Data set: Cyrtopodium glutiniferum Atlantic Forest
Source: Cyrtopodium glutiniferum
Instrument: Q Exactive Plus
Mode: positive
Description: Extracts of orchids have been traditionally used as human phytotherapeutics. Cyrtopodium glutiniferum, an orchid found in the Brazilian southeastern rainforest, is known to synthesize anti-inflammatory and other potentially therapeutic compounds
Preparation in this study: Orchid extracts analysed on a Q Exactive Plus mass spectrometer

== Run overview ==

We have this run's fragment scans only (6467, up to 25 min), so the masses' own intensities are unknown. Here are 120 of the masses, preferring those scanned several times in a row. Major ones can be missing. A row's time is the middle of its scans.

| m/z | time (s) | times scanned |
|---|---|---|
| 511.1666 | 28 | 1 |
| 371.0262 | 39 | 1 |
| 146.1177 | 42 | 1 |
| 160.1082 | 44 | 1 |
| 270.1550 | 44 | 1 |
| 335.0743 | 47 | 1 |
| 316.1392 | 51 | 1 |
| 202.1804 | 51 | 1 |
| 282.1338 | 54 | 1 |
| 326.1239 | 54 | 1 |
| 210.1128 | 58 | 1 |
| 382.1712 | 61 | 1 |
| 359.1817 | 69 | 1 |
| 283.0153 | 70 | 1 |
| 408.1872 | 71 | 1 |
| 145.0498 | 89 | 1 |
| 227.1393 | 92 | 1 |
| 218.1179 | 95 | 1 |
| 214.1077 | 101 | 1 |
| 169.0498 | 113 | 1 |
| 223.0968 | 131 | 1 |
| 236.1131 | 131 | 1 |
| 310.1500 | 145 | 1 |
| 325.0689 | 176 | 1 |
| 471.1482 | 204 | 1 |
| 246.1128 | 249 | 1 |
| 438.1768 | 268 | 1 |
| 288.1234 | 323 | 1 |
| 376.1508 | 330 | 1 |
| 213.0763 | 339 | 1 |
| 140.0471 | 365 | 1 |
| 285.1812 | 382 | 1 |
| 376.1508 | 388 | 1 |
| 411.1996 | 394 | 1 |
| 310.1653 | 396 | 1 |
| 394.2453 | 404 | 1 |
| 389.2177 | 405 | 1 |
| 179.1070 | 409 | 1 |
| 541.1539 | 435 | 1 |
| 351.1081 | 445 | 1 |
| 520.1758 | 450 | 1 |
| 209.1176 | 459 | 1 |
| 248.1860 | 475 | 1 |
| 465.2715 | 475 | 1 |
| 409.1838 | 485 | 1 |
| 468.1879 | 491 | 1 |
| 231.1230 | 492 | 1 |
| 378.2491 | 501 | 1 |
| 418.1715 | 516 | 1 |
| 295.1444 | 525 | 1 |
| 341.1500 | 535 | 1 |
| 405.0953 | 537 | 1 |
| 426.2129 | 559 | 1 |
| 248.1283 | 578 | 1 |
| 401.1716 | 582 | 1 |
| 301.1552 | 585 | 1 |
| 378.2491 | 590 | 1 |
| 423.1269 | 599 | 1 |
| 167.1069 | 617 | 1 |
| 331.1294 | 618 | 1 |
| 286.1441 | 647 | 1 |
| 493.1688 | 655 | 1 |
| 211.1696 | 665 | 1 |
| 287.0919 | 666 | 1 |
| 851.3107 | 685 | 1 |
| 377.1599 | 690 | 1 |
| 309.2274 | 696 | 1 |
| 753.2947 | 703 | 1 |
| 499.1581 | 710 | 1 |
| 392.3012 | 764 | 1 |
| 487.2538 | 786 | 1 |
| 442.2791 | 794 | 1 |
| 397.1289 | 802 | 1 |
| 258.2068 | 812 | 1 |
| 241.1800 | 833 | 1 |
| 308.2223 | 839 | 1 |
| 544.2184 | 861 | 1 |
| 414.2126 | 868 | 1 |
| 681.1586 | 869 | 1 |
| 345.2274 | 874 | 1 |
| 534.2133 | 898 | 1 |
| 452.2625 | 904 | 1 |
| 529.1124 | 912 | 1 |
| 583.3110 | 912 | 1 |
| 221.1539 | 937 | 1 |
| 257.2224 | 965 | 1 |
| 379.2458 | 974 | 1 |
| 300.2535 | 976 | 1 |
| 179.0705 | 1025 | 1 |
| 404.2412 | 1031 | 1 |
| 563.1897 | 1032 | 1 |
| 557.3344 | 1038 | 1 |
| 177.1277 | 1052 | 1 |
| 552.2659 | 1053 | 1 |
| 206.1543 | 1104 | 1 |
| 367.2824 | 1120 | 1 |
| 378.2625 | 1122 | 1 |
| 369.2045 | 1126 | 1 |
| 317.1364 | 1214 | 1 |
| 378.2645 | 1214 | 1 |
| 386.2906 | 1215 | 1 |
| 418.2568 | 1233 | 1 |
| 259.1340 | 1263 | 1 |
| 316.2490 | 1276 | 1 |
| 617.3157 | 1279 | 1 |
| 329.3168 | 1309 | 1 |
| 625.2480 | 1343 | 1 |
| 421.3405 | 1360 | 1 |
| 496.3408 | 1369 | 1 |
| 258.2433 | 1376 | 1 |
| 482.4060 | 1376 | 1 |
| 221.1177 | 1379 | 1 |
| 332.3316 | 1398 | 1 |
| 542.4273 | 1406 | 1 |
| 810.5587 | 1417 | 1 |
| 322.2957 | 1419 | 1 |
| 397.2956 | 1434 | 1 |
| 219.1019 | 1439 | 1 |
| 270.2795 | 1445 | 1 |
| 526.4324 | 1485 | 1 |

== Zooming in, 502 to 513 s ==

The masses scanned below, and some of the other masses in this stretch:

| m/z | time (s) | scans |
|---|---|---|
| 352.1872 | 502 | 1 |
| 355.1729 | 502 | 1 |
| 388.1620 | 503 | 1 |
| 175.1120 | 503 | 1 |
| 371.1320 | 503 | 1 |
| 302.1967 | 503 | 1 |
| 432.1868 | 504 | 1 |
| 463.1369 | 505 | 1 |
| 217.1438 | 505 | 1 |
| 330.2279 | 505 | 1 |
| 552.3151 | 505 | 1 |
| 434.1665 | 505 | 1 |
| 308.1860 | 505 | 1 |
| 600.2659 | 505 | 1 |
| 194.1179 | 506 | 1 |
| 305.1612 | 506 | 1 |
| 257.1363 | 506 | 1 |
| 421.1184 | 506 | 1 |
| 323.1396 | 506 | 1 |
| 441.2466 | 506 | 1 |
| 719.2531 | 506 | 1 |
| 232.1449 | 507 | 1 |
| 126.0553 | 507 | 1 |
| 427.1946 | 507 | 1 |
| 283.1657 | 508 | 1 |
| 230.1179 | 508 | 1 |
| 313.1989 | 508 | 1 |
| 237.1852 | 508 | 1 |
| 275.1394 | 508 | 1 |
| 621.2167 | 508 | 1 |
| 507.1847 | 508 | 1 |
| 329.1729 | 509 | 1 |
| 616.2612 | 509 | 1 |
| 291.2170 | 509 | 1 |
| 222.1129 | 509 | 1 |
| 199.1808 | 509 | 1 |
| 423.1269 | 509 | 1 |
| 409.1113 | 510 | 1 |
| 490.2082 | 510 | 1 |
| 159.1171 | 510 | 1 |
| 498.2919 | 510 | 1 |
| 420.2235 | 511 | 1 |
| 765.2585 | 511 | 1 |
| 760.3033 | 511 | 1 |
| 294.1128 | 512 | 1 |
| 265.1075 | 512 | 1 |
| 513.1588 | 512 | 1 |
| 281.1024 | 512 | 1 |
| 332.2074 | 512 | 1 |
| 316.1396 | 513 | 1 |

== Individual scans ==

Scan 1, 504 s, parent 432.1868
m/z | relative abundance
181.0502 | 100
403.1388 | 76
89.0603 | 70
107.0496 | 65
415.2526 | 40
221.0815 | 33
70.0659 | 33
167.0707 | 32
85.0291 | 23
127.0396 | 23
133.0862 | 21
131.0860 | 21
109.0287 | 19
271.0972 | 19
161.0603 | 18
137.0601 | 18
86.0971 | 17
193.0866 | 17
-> Tentative composition C19H30NO10+. (p = 0.60).
Peaks: 271.0972 C16H15O4+; 221.0815 C12H13O4+; 193.0866 C11H13O3+; 181.0502 C9H9O4+; 167.0707 C9H11O3+; 161.0603 C10H9O2+; 137.0601 C8H9O2+; 133.0862 C6H13O3+; 131.0860 C10H11+; 127.0396 C6H7O3+; 109.0287 C6H5O2+; 107.0496 C7H7O+; 89.0603 C4H9O2+; 86.0971 C5H12N+; 85.0291 C4H5O2+; 70.0659 C4H8N+

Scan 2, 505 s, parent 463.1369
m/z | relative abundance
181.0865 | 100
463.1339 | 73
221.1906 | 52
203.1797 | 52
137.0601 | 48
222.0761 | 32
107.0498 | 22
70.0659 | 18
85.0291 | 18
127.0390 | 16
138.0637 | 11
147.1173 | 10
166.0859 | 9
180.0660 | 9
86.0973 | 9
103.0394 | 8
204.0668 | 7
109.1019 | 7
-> Low-mass fragments fit 147.1173 C11H15+, 109.1019 C8H13+, 107.0498 C7H7O+, 103.0394 C4H7O3+, 86.0973 C5H12N+, 85.0291 C4H5O2+, 70.0659 C4H8N+. Often a marker: 70.0659 (proline immonium); isomers are possible.

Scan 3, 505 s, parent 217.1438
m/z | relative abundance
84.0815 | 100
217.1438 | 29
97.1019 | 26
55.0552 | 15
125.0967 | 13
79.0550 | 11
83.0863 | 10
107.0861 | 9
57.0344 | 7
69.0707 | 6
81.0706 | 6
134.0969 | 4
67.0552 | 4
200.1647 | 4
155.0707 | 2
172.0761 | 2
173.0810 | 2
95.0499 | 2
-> Low-mass fragments fit 125.0967 C8H13O+, 97.1019 C7H13+, 84.0815 C5H10N+, 83.0863 C6H11+, 81.0706 C6H9+, 69.0707 C5H9+. Often a marker: 84.0815 (lysine or pipecolate immonium); isomers are possible.

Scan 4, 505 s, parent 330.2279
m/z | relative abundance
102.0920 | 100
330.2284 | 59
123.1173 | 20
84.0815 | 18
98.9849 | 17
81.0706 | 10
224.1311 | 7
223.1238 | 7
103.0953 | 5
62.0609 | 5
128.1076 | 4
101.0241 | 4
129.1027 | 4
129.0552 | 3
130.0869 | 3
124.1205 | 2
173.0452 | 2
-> C17H32NO5+; most likely C17H31NO5 as [M+H]+. No structure assigned. (p = 0.82).
Candidates for C17H31NO5 [M+H]+, with the chance of each: CCOC(=O)CCC(=O)OC1CC(C)(C)N(CCO)C(C)(C)C1 (in silico), p=0.16; CCOC(=O)CCC(=O)OC(C)N1C(C)(C)CC(O)CC1(C)C, p=0.05; other, p=0.79
Peaks: 330.2284 C17H32NO5+ (precursor); 123.1173 C9H15+; 102.0920 C5H12NO+; 84.0815 C5H10N+; 81.0706 C6H9+; 62.0609 C2H8NO+

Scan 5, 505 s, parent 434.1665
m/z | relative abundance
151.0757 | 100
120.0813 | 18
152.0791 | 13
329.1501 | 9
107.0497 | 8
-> Tentative composition C18H28NO11+. This scan alone may not settle the call. (p = 0.68).
Peaks: 151.0757 C9H11O2+; 107.0497 C7H7O+

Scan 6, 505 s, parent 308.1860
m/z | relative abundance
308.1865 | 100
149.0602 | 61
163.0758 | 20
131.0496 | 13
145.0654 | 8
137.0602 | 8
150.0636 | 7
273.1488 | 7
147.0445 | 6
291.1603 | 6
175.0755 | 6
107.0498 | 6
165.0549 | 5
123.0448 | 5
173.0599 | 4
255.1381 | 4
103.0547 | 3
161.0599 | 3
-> Composition C17H26NO4+; not identified further. (p = 0.99).
Peaks: 308.1865 C17H26NO4+ (precursor); 291.1603 C17H23O4+ loss of NH3; 175.0755 C11H11O2+ loss of C6H15NO2; 165.0549 C9H9O3+ loss of C8H17NO; 163.0758 C10H11O2+ loss of C7H15NO2; 161.0599 C10H9O2+ loss of C7H17NO2; 149.0602 C9H9O2+ loss of C8H17NO2; 147.0445 C9H7O2+ loss of C8H19NO2; 145.0654 C10H9O+ loss of C7H17NO3; 137.0602 C8H9O2+ loss of C9H17NO2; 131.0496 C9H7O+ loss of C8H19NO3; 123.0448 C7H7O2+ loss of C10H19NO2; 107.0498 C7H7O+; 103.0547 C8H7+

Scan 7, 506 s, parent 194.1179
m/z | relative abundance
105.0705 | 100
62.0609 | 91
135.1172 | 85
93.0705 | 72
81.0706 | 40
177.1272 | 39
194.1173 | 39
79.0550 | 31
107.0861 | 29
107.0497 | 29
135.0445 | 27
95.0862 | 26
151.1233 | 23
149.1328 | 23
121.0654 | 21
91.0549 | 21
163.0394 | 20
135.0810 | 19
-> C11H16NO2+; most likely C11H15NO2 as [M+H]+. No structure assigned. (p = 0.84).
Peaks: 194.1173 C11H16NO2+ (precursor); 135.1172 C10H15+ loss of CHNO2; 135.0810 C9H11O+ loss of C2H5NO; 135.0445 C8H7O2+ loss of C3H9N; 121.0654 C8H9O+ loss of C3H7NO; 107.0861 C8H11+ loss of C3H5NO2; 107.0497 C7H7O+ loss of C4H9NO; 105.0705 C8H9+ loss of C3H7NO2; 95.0862 C7H11+ loss of C4H5NO2; 93.0705 C7H9+ loss of C4H7NO2; 91.0549 C7H7+ loss of C4H9NO2; 81.0706 C6H9+ loss of C5H7NO2; 79.0550 C6H7+ loss of C5H9NO2; 62.0609 C2H8NO+ loss of C9H8O

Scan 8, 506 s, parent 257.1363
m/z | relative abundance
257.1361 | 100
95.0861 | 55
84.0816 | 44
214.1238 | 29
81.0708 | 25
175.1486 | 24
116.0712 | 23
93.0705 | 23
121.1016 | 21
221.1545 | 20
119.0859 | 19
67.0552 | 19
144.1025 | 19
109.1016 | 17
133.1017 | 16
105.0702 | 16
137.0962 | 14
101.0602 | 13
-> Low-mass fragments fit 133.1017 C10H13+, 121.1016 C9H13+, 119.0859 C9H11+, 105.0702 C8H9+, 101.0602 C5H9O2+, 95.0861 C7H11+, 93.0705 C7H9+, 84.0816 C5H10N+. Often a marker: 84.0816 (lysine or pipecolate immonium); isomers are possible.

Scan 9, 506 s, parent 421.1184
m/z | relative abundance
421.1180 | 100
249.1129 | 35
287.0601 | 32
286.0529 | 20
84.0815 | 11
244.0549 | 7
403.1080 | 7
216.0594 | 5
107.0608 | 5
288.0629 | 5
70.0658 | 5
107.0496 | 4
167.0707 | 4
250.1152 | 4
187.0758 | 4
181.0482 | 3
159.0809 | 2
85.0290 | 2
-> Formula candidates: C18H21N4O6S+, score 0.76. The first would be C18H20N4O6S as [M+H]+. Under C18H21N4O6S+: fragment formulas: 403.1080 C18H19N4O5S+, 287.0601 C12H15O6S+, 249.1129 C14H17O4+, 244.0549 C12H10N3OS+, 216.0594 C11H10N3S+, 187.0758 C12H11O2+, 167.0707 C9H11O3+, 159.0809 C11H11O+, 107.0608 C6H7N2+, 107.0496 C7H7O+, 85.0290 C4H5O2+, 84.0815 C5H10N+, 70.0658 C4H8N+. Precursor loses H2O to 403.1080.

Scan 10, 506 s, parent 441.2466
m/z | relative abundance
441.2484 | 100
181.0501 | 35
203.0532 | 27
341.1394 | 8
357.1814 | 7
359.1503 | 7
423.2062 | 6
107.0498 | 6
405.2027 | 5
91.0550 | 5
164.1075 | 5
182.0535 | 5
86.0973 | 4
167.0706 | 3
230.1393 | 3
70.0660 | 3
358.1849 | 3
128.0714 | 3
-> Low-mass fragments fit 164.1075 C10H14NO+, 128.0714 C6H10NO2+, 107.0498 C7H7O+, 91.0550 C7H7+, 86.0973 C5H12N+.

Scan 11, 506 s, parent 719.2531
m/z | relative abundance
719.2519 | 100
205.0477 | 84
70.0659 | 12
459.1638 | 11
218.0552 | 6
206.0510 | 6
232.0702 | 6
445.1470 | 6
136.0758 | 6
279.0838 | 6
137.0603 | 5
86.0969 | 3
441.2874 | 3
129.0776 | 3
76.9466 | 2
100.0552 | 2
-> Low-mass fragments fit 137.0603 C8H9O2+, 70.0659 C4H8N+.

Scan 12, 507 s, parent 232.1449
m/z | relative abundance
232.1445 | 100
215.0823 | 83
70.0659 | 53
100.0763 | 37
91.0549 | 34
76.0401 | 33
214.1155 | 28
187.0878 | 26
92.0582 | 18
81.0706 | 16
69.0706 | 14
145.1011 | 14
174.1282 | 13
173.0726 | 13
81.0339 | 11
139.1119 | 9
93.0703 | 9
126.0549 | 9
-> Precursor loses C2H7N to 187.0878, C3H9N to 173.0726. Low-mass fragments fit 174.1282 C12H16N+, 100.0763 C5H10NO+, 93.0703 C7H9+, 91.0549 C7H7+, 81.0706 C6H9+, 81.0339 C5H5O+, 70.0659 C4H8N+, 69.0706 C5H9+. Often a marker: 91.0549 (benzyl or tropylium), 70.0659 (proline immonium); isomers are possible.

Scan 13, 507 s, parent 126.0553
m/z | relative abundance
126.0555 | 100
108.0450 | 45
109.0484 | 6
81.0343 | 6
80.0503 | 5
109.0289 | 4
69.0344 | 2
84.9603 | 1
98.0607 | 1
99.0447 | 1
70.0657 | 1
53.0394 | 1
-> Composition C6H8NO2+; not identified further. (p = 1.00). Class: Phenols. Possibly formed in the source.
Peaks: 126.0555 C6H8NO2+ (precursor); 109.0289 C6H5O2+ loss of NH3; 108.0450 C6H6NO+ loss of H2O; 81.0343 C5H5O+ loss of CH3NO; 80.0503 C5H6N+ loss of CH2O2

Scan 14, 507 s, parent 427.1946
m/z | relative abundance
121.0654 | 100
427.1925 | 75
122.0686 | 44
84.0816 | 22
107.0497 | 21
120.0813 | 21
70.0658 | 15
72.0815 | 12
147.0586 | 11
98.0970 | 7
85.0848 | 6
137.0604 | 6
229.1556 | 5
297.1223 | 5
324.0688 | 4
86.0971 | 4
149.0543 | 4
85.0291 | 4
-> Low-mass fragments fit 137.0604 C8H9O2+, 121.0654 C8H9O+, 120.0813 C8H10N+, 107.0497 C7H7O+, 98.0970 C6H12N+, 84.0816 C5H10N+, 72.0815 C4H10N+, 70.0658 C4H8N+. Often a marker: 120.0813 (phenylalanine immonium), 84.0816 (lysine or pipecolate immonium), 70.0658 (proline immonium); isomers are possible.

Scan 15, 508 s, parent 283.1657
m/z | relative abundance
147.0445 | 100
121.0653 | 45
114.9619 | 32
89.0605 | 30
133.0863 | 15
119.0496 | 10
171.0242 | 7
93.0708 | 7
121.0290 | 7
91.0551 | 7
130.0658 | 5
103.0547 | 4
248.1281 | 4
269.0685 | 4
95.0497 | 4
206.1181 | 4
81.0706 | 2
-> Tentative composition C14H23N2O4+. (p = 0.63).
Peaks: 147.0445 C9H7O2+; 130.0658 C9H8N+; 121.0653 C8H9O+ loss of C6H14N2O3; 121.0290 C7H5O2+ loss of C7H18N2O2; 119.0496 C8H7O+ loss of C6H16N2O3; 103.0547 C8H7+ loss of C6H16N2O4; 93.0708 C7H9+ loss of C7H14N2O4; 91.0551 C7H7+ loss of C7H16N2O4

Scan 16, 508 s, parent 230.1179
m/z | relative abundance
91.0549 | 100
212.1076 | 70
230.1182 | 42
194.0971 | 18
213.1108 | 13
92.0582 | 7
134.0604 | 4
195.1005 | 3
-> C14H16NO2+; most likely C14H15NO2 as [M+H]+. No structure assigned. (p = 0.91).
Peaks: 230.1182 C14H16NO2+ (precursor); 212.1076 C14H14NO+ loss of H2O; 194.0971 C14H12N+ loss of 2 H2O; 91.0549 C7H7+ loss of C7H9NO2

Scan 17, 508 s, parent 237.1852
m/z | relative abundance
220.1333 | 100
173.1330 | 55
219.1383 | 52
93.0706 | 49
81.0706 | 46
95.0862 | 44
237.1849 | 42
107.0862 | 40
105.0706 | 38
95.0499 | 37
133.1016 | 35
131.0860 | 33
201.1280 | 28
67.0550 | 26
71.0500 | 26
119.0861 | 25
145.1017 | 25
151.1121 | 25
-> C15H25O2+; most likely C15H24O2 as [M+H]+. No structure assigned. (p = 0.95).
Peaks: 237.1849 C15H25O2+ (precursor); 173.1330 C13H17+; 151.1121 C10H15O+ loss of C5H10O; 133.1016 C10H13+ loss of C5H12O2; 119.0861 C9H11+ loss of C6H14O2; 107.0862 C8H11+ loss of C7H14O2; 105.0706 C8H9+ loss of C7H16O2; 95.0862 C7H11+ loss of C8H14O2; 95.0499 C6H7O+ loss of C9H18O; 93.0706 C7H9+ loss of C8H16O2; 81.0706 C6H9+ loss of C9H16O2; 71.0500 C4H7O+ loss of C11H18O; 67.0550 C5H7+ loss of C10H18O2

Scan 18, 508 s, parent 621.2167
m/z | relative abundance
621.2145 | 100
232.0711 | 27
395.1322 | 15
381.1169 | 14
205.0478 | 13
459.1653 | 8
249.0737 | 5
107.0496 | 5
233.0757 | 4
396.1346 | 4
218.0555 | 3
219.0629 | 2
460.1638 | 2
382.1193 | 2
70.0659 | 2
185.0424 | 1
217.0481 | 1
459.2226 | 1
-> Precursor loses C6H10O5 to 459.1653. Low-mass fragments fit 107.0496 C7H7O+, 70.0659 C4H8N+.

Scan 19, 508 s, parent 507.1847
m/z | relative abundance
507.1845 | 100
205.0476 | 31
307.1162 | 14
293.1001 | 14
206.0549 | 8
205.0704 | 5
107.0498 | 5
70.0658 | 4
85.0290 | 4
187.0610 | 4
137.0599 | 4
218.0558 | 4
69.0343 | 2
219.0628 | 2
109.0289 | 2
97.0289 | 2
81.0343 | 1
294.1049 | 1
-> Low-mass fragments fit 109.0289 C6H5O2+, 107.0498 C7H7O+, 85.0290 C4H5O2+, 70.0658 C4H8N+, 69.0343 C4H5O+.

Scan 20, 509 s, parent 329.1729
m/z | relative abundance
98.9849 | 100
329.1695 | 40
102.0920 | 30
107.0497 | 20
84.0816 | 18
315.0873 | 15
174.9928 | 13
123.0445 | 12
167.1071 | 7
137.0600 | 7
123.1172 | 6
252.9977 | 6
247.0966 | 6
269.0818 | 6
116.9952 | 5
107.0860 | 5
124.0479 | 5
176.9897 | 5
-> Low-mass fragments fit 123.1172 C9H15+, 123.0445 C7H7O2+, 107.0860 C8H11+, 107.0497 C7H7O+, 102.0920 C5H12NO+, 84.0816 C5H10N+. Often a marker: 84.0816 (lysine or pipecolate immonium); isomers are possible.

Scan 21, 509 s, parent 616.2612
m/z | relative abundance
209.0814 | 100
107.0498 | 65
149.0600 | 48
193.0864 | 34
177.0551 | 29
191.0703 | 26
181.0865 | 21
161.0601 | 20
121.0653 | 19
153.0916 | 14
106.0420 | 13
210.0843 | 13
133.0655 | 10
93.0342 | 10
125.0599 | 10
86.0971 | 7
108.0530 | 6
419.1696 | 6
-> [M+NH4]+ of C28H38O14; a weak lead is COc1cc(C=CCO)cc(OC)c1OC(CO)C(O)c1cc(OC)c(OC2OC(CO)C(O)C(O)C2O)c(OC)c1 or something close to it. (p = 0.51).
Peaks: 209.0814 C11H13O4+; 193.0864 C11H13O3+; 191.0703 C11H11O3+; 181.0865 C10H13O3+; 177.0551 C10H9O3+; 161.0601 C10H9O2+; 153.0916 C9H13O2+; 149.0600 C9H9O2+; 133.0655 C9H9O+; 125.0599 C7H9O2+; 121.0653 C8H9O+; 107.0498 C7H7O+; 106.0420 C7H6O+•; 93.0342 C6H5O+

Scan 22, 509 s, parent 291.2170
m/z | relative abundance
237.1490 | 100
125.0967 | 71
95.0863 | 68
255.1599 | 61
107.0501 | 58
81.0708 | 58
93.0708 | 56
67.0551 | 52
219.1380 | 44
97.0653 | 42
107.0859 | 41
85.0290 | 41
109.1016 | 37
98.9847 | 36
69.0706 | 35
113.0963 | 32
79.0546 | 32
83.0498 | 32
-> C15H31O5+; most likely C15H30O5 as [M+H]+. No structure assigned. (p = 0.82).
Peaks: 125.0967 C8H13O+; 113.0963 C7H13O+ loss of C8H18O4; 109.1016 C8H13+; 107.0859 C8H11+; 107.0501 C7H7O+; 97.0653 C6H9O+; 95.0863 C7H11+; 93.0708 C7H9+; 85.0290 C4H5O2+; 83.0498 C5H7O+; 81.0708 C6H9+; 79.0546 C6H7+; 69.0706 C5H9+; 67.0551 C5H7+

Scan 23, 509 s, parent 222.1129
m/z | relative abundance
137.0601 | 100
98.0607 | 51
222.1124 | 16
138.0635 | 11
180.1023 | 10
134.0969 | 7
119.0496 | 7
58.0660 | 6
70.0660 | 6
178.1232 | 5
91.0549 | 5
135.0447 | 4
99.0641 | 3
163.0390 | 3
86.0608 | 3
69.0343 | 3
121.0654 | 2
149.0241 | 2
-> C12H16NO3+; most likely C12H15NO3 as [M+H]+. No structure assigned. (p = 0.77).
Peaks: 222.1124 C12H16NO3+ (precursor); 180.1023 C10H14NO2+ loss of C2H2O; 178.1232 C11H16NO+ loss of CO2; 137.0601 C8H9O2+ loss of C4H7NO; 135.0447 C8H7O2+ loss of C4H9NO; 134.0969 C9H12N+ loss of C3H4O3; 119.0496 C8H7O+ loss of C4H9NO2; 98.0607 C5H8NO+ loss of C7H8O2; 91.0549 C7H7+ loss of C5H9NO3; 70.0660 C4H8N+ loss of C8H8O3; 58.0660 C3H8N+ loss of C9H8O3

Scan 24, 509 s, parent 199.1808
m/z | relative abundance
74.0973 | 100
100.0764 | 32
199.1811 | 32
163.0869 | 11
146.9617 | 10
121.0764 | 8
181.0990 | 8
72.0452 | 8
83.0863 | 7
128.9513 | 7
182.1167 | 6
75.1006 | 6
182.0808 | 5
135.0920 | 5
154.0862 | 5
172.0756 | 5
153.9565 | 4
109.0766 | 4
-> C11H23N2O+; most likely C11H22N2O as [M+H]+. No structure assigned. (p = 0.95). Class: Organic carbonic acids and derivatives.
Candidates for C11H22N2O [M+H]+, with the chance of each: 3-cyclohexyl-1,1-diethylurea, CCN(CC)C(=O)NC1CCCCC1, p=0.16; 3-(cyclopentylmethyl)-1,1-diethylurea, CCN(CC)C(=O)NCC1CCCC1, p=0.05; other, p=0.79
Peaks: 199.1811 C11H23N2O+ (precursor); 109.0766 C6H9N2+; 100.0764 C5H10NO+ loss of C6H13N; 83.0863 C6H11+ loss of C5H12N2O; 74.0973 C4H12N+ loss of C7H11NO; 72.0452 C3H6NO+ loss of C8H17N

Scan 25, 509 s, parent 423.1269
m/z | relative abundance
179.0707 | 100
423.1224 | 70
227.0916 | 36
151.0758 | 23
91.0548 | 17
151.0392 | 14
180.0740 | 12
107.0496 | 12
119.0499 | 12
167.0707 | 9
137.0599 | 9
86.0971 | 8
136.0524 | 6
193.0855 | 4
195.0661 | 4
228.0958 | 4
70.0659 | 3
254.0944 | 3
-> Low-mass fragments fit 107.0496 C7H7O+, 91.0548 C7H7+, 86.0971 C5H12N+. Often a marker: 91.0548 (benzyl or tropylium); isomers are possible.

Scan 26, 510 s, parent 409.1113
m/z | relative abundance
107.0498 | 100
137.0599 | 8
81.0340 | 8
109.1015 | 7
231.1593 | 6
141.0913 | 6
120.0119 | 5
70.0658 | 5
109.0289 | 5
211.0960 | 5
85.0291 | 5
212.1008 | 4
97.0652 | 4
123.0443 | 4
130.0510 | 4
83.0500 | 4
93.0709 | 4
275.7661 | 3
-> Low-mass fragments fit 141.0913 C8H13O2+, 109.1015 C8H13+, 107.0498 C7H7O+, 81.0340 C5H5O+, 70.0658 C4H8N+.

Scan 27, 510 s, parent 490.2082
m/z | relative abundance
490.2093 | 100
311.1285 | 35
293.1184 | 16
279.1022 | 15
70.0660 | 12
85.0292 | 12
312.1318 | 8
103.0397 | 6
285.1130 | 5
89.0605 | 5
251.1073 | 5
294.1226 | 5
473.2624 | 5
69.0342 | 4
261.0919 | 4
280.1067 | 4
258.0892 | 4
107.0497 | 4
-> Tentative composition C25H32NO9+. (p = 0.79).
Peaks: 490.2093 C25H32NO9+ (precursor); 311.1285 C19H19O4+ loss of C6H13NO5; 293.1184 C19H17O3+ loss of C6H15NO6; 285.1130 C17H17O4+; 279.1022 C18H15O3+; 261.0919 C18H13O2+; 258.0892 C15H14O4+•; 251.1073 C17H15O2+; 107.0497 C7H7O+; 103.0397 C4H7O3+; 89.0605 C4H9O2+; 85.0292 C4H5O2+; 70.0660 C4H8N+; 69.0342 C4H5O+

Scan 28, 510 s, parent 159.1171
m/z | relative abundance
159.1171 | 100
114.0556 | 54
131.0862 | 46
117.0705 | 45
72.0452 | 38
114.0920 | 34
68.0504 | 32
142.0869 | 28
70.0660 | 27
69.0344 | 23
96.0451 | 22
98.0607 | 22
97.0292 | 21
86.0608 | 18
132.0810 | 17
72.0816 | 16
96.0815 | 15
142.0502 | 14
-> Precursor loses C2H4 to 131.0862, C3H6 to 117.0705. Low-mass fragments fit 131.0862 C10H11+, 117.0705 C9H9+.

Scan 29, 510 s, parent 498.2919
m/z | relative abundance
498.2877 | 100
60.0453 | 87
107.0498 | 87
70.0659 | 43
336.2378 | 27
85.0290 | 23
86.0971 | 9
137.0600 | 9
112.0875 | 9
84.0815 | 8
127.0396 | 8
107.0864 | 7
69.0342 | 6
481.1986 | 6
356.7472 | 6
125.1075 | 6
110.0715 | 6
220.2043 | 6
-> Low-mass fragments fit 127.0396 C6H7O3+, 112.0875 C5H10N3+, 110.0715 C5H8N3+, 107.0864 C8H11+, 107.0498 C7H7O+, 86.0971 C5H12N+, 85.0290 C4H5O2+, 84.0815 C5H10N+, 70.0659 C4H8N+, 69.0342 C4H5O+. Often a marker: 70.0659 (proline immonium); isomers are possible.

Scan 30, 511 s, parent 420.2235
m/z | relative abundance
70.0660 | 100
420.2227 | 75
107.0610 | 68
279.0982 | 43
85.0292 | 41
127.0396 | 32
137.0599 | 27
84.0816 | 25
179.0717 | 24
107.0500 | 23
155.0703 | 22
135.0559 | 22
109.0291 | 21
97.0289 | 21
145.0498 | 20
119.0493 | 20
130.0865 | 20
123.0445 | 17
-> Tentative composition C19H34NO9+. (p = 0.65).
Peaks: 420.2227 C19H34NO9+ (precursor); 179.0717 C10H11O3+; 155.0703 C8H11O3+; 145.0498 C6H9O4+; 137.0599 C8H9O2+; 127.0396 C6H7O3+; 123.0445 C7H7O2+; 119.0493 C8H7O+; 109.0291 C6H5O2+; 107.0500 C7H7O+; 97.0289 C5H5O2+; 85.0292 C4H5O2+

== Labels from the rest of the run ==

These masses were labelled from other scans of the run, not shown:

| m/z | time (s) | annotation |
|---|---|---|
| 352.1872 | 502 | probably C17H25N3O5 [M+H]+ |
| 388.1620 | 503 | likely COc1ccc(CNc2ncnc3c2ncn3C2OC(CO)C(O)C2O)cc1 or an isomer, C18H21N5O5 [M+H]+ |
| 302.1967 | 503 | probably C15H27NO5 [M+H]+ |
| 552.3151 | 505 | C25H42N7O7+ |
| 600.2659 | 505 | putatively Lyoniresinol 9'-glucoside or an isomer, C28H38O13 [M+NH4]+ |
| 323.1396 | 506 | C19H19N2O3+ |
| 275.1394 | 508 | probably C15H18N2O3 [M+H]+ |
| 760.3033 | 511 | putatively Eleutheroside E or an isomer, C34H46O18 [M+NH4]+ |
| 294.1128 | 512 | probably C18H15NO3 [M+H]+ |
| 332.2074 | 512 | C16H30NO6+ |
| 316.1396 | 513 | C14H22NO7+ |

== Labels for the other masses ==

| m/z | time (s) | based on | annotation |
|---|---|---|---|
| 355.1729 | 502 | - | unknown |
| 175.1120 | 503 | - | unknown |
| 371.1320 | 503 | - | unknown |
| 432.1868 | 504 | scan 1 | tentatively C19H30NO10+ |
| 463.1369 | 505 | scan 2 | unknown |
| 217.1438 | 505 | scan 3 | unknown |
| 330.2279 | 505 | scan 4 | probably C17H31NO5 [M+H]+ |
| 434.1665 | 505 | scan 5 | tentatively C18H28NO11+ |
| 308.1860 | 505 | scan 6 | C17H26NO4+ |
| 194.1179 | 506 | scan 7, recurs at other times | probably C11H15NO2 [M+H]+ (perhaps background, or a peak's tail) |
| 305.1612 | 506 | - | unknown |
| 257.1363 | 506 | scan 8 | unknown |
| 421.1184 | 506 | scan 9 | unknown |
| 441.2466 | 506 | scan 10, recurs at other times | unknown (perhaps background, or a peak's tail) |
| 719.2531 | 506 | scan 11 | unknown |
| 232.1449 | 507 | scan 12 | unknown |
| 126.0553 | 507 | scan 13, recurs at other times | C6H8NO2+ (perhaps background, or a peak's tail) |
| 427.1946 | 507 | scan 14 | unknown |
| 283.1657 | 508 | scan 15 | tentatively C14H23N2O4+ |
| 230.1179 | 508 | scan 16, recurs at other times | probably C14H15NO2 [M+H]+ (perhaps background, or a peak's tail) |
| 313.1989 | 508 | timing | probably [M+Na]+ of the molecule that gives 291.2170 (C15H30O5) |
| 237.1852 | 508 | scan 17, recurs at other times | probably C15H24O2 [M+H]+ (perhaps background, or a peak's tail) |
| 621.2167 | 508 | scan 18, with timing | probably [M+Na]+ of the molecule that gives 616.2612 (C28H38O14) |
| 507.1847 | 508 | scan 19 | unknown |
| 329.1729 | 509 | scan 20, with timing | probably [M+K]+ of the molecule that gives 291.2170 (C15H30O5) |
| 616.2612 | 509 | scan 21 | tentatively COc1cc(C=CCO)cc(OC)c1OC(CO)C(O)c1cc(OC)c(OC2OC(CO)C(O)C(O)C2O)c(OC)c1 or an isomer, C28H38O14 [M+NH4]+ |
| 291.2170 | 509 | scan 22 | probably C15H30O5 [M+H]+ |
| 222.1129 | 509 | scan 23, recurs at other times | probably C12H15NO3 [M+H]+ (perhaps background, or a peak's tail) |
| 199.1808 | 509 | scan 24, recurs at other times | probably C11H22N2O [M+H]+ (perhaps background, or a peak's tail) |
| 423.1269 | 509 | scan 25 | unknown |
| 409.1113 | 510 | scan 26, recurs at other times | unknown (perhaps background, or a peak's tail) |
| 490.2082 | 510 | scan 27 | tentatively C25H32NO9+ |
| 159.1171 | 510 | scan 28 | unknown |
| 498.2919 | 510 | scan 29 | unknown |
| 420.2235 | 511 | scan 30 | tentatively C19H34NO9+ |
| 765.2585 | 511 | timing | probably [M+Na]+ of the molecule that gives 760.3033 (putatively Eleutheroside E or an isomer) |
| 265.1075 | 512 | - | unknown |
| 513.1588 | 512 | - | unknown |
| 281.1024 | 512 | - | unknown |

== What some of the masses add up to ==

- At 509 s, 2 masses probably come from one molecule, tentatively COc1cc(C=CCO)cc(OC)c1OC(CO)C(O)c1cc(OC)c(OC2OC(CO)C(O)C(O)C2O)c(OC)c1 or an isomer (C28H38O14): 616.2612 [M+NH4]+ and 621.2167 [M+Na]+.
- At 509 s, 3 masses probably come from one molecule, C15H30O5: 291.2170 [M+H]+, 313.1989 [M+Na]+ and 329.1729 [M+K]+.
- At 511 s, 2 masses probably come from one molecule, putatively Eleutheroside E or an isomer (C34H46O18): 760.3033 [M+NH4]+ and 765.2585 [M+Na]+.